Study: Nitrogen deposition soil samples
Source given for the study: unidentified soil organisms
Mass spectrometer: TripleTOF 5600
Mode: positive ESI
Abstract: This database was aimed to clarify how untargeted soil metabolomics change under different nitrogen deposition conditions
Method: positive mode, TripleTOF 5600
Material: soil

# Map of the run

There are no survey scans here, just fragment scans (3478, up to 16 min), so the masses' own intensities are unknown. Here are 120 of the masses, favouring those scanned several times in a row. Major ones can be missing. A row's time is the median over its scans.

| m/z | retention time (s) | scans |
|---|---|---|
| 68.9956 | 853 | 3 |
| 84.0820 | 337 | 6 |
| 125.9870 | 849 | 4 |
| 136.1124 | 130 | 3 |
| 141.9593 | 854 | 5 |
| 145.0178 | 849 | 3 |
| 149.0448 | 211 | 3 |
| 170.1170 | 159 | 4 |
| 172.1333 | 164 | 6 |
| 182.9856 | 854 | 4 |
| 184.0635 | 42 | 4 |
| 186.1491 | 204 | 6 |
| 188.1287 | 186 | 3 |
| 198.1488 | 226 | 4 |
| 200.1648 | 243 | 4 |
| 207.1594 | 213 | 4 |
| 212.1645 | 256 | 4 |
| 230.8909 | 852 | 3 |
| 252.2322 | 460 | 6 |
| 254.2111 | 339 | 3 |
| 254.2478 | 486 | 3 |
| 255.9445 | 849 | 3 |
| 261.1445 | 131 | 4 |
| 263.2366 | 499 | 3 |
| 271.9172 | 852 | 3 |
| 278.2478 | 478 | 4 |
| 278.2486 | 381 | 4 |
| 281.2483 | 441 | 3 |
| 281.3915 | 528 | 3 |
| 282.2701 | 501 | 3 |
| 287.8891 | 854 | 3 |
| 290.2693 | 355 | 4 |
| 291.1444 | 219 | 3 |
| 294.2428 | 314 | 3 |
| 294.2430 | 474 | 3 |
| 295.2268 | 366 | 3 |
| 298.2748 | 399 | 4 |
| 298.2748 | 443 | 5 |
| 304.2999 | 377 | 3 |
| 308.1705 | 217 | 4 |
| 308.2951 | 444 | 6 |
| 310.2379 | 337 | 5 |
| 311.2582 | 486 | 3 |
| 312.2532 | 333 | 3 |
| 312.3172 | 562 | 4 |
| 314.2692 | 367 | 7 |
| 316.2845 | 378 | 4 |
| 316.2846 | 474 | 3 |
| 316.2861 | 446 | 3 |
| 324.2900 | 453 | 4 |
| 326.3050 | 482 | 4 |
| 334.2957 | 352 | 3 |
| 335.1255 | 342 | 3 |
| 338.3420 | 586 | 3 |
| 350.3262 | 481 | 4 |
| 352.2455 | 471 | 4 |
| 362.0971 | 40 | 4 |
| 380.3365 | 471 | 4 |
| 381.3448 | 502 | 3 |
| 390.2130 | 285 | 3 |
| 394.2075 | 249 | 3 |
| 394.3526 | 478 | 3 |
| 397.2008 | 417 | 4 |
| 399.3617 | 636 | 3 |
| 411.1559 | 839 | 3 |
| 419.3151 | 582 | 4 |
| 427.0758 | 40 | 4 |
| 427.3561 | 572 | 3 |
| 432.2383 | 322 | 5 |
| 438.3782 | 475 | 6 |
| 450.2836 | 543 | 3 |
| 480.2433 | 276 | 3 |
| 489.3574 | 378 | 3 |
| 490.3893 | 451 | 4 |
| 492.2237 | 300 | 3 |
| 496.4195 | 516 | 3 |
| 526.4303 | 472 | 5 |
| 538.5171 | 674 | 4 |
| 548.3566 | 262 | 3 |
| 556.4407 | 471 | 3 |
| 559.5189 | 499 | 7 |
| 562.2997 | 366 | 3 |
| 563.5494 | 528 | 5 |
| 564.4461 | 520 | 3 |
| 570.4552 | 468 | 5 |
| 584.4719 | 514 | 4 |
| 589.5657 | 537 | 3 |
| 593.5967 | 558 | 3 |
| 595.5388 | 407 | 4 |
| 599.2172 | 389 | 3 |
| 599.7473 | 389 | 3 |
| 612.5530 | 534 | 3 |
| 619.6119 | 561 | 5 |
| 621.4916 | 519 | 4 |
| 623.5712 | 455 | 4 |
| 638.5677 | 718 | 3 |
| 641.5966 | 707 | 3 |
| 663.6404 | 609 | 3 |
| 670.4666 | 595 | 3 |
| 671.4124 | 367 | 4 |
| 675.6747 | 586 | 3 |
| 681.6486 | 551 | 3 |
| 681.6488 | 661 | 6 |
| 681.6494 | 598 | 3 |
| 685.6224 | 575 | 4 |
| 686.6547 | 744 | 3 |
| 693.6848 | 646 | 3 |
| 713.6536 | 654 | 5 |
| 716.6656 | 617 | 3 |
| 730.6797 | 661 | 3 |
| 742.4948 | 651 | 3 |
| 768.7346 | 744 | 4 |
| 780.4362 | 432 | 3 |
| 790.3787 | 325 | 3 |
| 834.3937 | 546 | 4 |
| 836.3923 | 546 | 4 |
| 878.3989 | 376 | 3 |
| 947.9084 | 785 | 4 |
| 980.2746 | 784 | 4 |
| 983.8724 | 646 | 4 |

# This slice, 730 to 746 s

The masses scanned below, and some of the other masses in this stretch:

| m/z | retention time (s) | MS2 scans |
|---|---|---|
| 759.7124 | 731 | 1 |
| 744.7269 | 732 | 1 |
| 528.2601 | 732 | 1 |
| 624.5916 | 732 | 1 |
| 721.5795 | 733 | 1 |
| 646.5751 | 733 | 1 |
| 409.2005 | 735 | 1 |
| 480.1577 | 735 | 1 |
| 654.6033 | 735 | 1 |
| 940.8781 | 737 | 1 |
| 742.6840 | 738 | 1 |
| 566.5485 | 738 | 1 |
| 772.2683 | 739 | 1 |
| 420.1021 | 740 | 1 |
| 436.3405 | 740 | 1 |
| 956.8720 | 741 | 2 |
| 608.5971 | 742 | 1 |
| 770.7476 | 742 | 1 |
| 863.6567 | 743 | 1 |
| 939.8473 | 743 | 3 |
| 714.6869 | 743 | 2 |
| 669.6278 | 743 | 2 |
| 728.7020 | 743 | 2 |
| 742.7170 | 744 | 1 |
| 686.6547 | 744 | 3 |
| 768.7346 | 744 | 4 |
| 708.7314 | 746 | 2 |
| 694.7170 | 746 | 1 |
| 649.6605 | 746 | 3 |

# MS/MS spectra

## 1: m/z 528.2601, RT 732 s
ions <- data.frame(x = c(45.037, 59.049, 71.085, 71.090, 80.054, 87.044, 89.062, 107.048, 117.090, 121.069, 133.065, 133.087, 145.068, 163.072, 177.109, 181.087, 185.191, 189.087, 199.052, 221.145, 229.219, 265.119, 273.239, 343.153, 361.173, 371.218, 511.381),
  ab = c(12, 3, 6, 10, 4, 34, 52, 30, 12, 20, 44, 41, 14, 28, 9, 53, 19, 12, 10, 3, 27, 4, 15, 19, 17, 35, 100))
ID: By mass alone: 87.044 C4H7O2+, 71.085 C5H11+.

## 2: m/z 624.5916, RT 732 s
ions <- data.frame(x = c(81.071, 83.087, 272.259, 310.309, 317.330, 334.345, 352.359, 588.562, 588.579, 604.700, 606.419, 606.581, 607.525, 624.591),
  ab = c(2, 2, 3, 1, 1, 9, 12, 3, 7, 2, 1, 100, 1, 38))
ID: A weak lead: Cer 39:1;O3, C39H77NO4, [M+H]+.
Assigned peaks: 624.591 precursor; 606.581 C39H76NO3+ (loss of H2O); 352.359 C23H46NO+; 334.345 C23H44N+

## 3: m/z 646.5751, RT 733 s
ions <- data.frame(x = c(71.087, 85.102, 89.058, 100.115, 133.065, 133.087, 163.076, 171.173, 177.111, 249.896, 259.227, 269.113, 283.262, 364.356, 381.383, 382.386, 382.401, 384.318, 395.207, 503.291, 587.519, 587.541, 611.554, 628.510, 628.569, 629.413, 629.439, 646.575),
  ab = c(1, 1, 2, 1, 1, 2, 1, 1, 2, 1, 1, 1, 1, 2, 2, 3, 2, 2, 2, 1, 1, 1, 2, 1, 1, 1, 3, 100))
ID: Appears at about the same time as scan 2, and together they fit one molecule, C39H77NO4, as [M+H]+ there and [M+Na]+ here. The ion is then C39H77NNaO4+.

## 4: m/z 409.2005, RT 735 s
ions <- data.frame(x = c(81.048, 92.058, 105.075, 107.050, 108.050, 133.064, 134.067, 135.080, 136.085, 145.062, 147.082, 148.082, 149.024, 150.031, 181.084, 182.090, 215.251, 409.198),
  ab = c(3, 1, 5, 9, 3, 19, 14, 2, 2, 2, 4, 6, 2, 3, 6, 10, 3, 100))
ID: Ion formula probably C23H30NaO5+. This ion alone may not settle the call.
Assigned peaks: 409.198 precursor; 181.084 C8H14NaO3+; 149.024 C8H5O3+; 147.082 C10H11O+; 145.062 C8H10NaO+; 135.080 C9H11O+; 133.064 C9H9O+; 107.050 C7H7O+

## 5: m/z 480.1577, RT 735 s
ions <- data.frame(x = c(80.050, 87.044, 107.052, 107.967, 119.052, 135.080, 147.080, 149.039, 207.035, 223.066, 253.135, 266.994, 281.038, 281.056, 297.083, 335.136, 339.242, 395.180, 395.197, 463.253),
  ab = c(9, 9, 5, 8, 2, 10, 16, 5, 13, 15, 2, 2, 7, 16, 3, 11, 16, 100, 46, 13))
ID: By mass alone: 87.044 C4H7O2+, 80.050 C5H6N+.

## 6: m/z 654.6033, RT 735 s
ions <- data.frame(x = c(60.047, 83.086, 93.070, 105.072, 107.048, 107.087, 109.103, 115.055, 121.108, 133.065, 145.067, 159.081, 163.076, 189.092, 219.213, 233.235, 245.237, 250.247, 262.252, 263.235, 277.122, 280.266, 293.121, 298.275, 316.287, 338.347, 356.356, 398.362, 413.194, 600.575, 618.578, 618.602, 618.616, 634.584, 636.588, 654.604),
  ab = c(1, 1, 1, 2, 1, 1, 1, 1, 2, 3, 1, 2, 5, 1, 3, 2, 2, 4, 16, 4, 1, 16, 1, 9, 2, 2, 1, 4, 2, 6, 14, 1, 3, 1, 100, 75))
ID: A weak lead: Cer 40:1;O4, C40H79NO5, [M+H]+.
Assigned peaks: 654.604 precursor; 636.588 C40H78NO4+ (loss of H2O); 618.578 C40H76NO3+ (loss of 2 H2O); 600.575 C40H74NO2+ (loss of 3 H2O); 298.275 C18H36NO2+; 280.266 C18H34NO+; 263.235 C18H31O+; 262.252 C18H32N+; 163.076 C10H11O2+

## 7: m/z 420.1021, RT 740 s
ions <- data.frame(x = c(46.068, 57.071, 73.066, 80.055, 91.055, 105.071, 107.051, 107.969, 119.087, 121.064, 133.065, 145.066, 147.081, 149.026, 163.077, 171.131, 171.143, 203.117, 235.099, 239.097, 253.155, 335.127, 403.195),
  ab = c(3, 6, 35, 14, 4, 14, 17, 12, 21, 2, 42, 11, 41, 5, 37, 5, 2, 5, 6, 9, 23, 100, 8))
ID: Ion formula probably C19H16F6NO3+.
Assigned peaks: 119.087 C6H12FO+; 107.051 C4H8FO2+; 73.066 C4H9O+; 57.071 C4H9+

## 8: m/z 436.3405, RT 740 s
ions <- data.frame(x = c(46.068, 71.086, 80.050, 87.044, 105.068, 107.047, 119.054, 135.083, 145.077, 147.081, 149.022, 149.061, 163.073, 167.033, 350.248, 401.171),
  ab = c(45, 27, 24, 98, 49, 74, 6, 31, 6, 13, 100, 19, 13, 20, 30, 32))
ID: Ion formula probably C26H46NO4+.
Assigned peaks: 167.033 C8H7O4+; 149.061 C9H9O2+; 149.022 C8H5O3+; 147.081 C10H11O+; 105.068 C8H9+; 87.044 C4H7O2+; 71.086 C5H11+

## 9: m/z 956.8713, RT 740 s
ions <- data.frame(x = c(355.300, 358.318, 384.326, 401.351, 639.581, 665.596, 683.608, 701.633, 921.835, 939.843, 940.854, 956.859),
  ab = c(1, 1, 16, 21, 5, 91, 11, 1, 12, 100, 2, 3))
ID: Precursor loses NH3 to 939.843, H2O + NH3 to 921.835.

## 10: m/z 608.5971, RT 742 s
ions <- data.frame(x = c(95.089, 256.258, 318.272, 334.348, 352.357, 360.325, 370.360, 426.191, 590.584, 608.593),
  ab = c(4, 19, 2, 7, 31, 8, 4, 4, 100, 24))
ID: C39H78NO3+; most likely C39H77NO3 as [M+H]+. No structure assigned.
Assigned peaks: 608.593 precursor; 590.584 C39H76NO2+ (loss of H2O); 352.357 C23H46NO+; 334.348 C23H44N+

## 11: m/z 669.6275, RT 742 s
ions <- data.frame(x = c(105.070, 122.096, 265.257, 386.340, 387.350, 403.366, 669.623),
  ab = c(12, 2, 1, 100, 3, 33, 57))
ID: [M+H]+ of C44H80N2O2; a weak lead is CCCCCCCCCCCCCCCCCC(=O)NCc1cccc(CNC(=O)CCCCCCCCCCCCCCCCC)c1 or something close to it.
Assigned peaks: 669.623 precursor; 403.366 C26H47N2O+; 386.340 C26H44NO+; 105.070 C8H9+

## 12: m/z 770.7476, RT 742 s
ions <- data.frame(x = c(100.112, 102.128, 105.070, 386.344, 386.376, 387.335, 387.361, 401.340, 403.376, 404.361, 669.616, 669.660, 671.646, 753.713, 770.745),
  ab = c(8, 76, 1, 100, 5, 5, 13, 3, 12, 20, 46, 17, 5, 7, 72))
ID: By mass alone: 102.128 C6H16N+, 100.112 C6H14N+.

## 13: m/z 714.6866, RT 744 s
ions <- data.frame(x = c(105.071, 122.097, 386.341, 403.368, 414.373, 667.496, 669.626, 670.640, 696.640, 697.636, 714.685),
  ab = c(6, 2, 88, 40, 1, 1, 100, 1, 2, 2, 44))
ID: Precursor loses C2H7N to 669.626. By mass alone: 105.071 C8H9+. Formula candidates: C46H88N3O2+ 0.13.

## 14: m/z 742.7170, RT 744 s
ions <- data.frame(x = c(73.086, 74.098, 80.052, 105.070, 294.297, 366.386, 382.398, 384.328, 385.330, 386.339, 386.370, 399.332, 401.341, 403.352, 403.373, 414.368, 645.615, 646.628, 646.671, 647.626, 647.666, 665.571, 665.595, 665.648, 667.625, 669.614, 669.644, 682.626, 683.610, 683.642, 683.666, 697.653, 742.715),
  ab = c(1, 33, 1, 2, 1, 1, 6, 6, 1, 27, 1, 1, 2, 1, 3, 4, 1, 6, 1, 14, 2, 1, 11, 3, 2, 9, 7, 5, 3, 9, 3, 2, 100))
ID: Precursor loses C3H9N to 683.642. By mass alone: 105.070 C8H9+.

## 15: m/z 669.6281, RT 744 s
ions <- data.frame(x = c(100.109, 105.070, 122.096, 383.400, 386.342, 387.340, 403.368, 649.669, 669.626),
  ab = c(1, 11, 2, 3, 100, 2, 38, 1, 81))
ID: [M+H]+ of C44H80N2O2; a weak lead is CCCCCCCCCCCCCCCCCC(=O)NCc1cccc(CNC(=O)CCCCCCCCCCCCCCCCC)c1 or something close to it.
Assigned peaks: 669.626 precursor; 403.368 C26H47N2O+; 386.342 C26H44NO+; 105.070 C8H9+

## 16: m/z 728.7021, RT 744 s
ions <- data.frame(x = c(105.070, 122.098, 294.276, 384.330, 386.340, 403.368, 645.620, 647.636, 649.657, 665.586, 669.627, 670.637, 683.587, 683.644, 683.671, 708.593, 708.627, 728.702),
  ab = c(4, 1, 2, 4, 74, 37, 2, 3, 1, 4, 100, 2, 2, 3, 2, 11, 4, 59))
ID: Precursor loses C3H9N to 669.627. Formula candidates: C47H90N3O2+ 0.42.

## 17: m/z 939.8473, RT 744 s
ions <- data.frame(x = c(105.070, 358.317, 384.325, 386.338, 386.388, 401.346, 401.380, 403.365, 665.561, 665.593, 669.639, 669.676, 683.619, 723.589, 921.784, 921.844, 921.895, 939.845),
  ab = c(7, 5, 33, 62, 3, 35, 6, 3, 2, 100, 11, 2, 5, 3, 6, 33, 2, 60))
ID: Precursor loses H2O to 921.844. By mass alone: 105.070 C8H9+.

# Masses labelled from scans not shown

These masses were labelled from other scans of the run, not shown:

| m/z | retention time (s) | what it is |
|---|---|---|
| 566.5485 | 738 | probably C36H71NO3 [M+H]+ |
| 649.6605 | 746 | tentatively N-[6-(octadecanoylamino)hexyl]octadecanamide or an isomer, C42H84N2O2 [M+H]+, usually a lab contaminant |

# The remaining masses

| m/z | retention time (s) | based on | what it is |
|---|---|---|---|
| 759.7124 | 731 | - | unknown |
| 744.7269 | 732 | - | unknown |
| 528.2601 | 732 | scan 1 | unknown |
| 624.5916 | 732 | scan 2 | tentatively Cer 39:1;O3, C39H77NO4 [M+H]+ |
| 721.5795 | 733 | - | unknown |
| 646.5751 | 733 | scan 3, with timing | probably [M+Na]+ of the molecule that gives 624.5916 (tentatively Cer 39:1;O3) |
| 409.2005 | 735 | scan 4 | tentatively C23H30NaO5+ |
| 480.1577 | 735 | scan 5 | unknown |
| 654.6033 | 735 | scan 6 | tentatively Cer 40:1;O4, C40H79NO5 [M+H]+ |
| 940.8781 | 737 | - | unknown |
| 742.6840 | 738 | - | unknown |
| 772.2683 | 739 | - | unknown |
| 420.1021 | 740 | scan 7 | tentatively C19H16F6NO3+ |
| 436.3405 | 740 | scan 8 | tentatively C26H46NO4+ |
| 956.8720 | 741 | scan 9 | unknown |
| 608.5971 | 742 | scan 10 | probably C39H77NO3 [M+H]+ |
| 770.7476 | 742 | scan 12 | unknown |
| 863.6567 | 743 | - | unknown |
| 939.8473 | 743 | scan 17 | unknown |
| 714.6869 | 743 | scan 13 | unknown |
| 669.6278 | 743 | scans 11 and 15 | tentatively CCCCCCCCCCCCCCCCCC(=O)NCc1cccc(CNC(=O)CCCCCCCCCCCCCCCCC)c1 or an isomer, C44H80N2O2 [M+H]+, usually a lab contaminant |
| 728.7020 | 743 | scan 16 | unknown |
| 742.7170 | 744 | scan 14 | unknown |
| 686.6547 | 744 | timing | probably [M+NH4]+ of the molecule that gives 669.6278 (C44H80N2O2), usually a lab contaminant |
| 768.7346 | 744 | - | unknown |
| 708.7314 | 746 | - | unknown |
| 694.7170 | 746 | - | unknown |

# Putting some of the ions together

- At 732 s, 2 masses probably come from one molecule, tentatively Cer 39:1;O3 (C39H77NO4): 624.5916 [M+H]+ and 646.5751 [M+Na]+.
- At 743 s, 2 masses probably come from one molecule, tentatively CCCCCCCCCCCCCCCCCC(=O)NCc1cccc(CNC(=O)CCCCCCCCCCCCCCCCC)c1 or an isomer (C44H80N2O2), usually a lab contaminant: 669.6278 [M+H]+ and 686.6547 [M+NH4]+.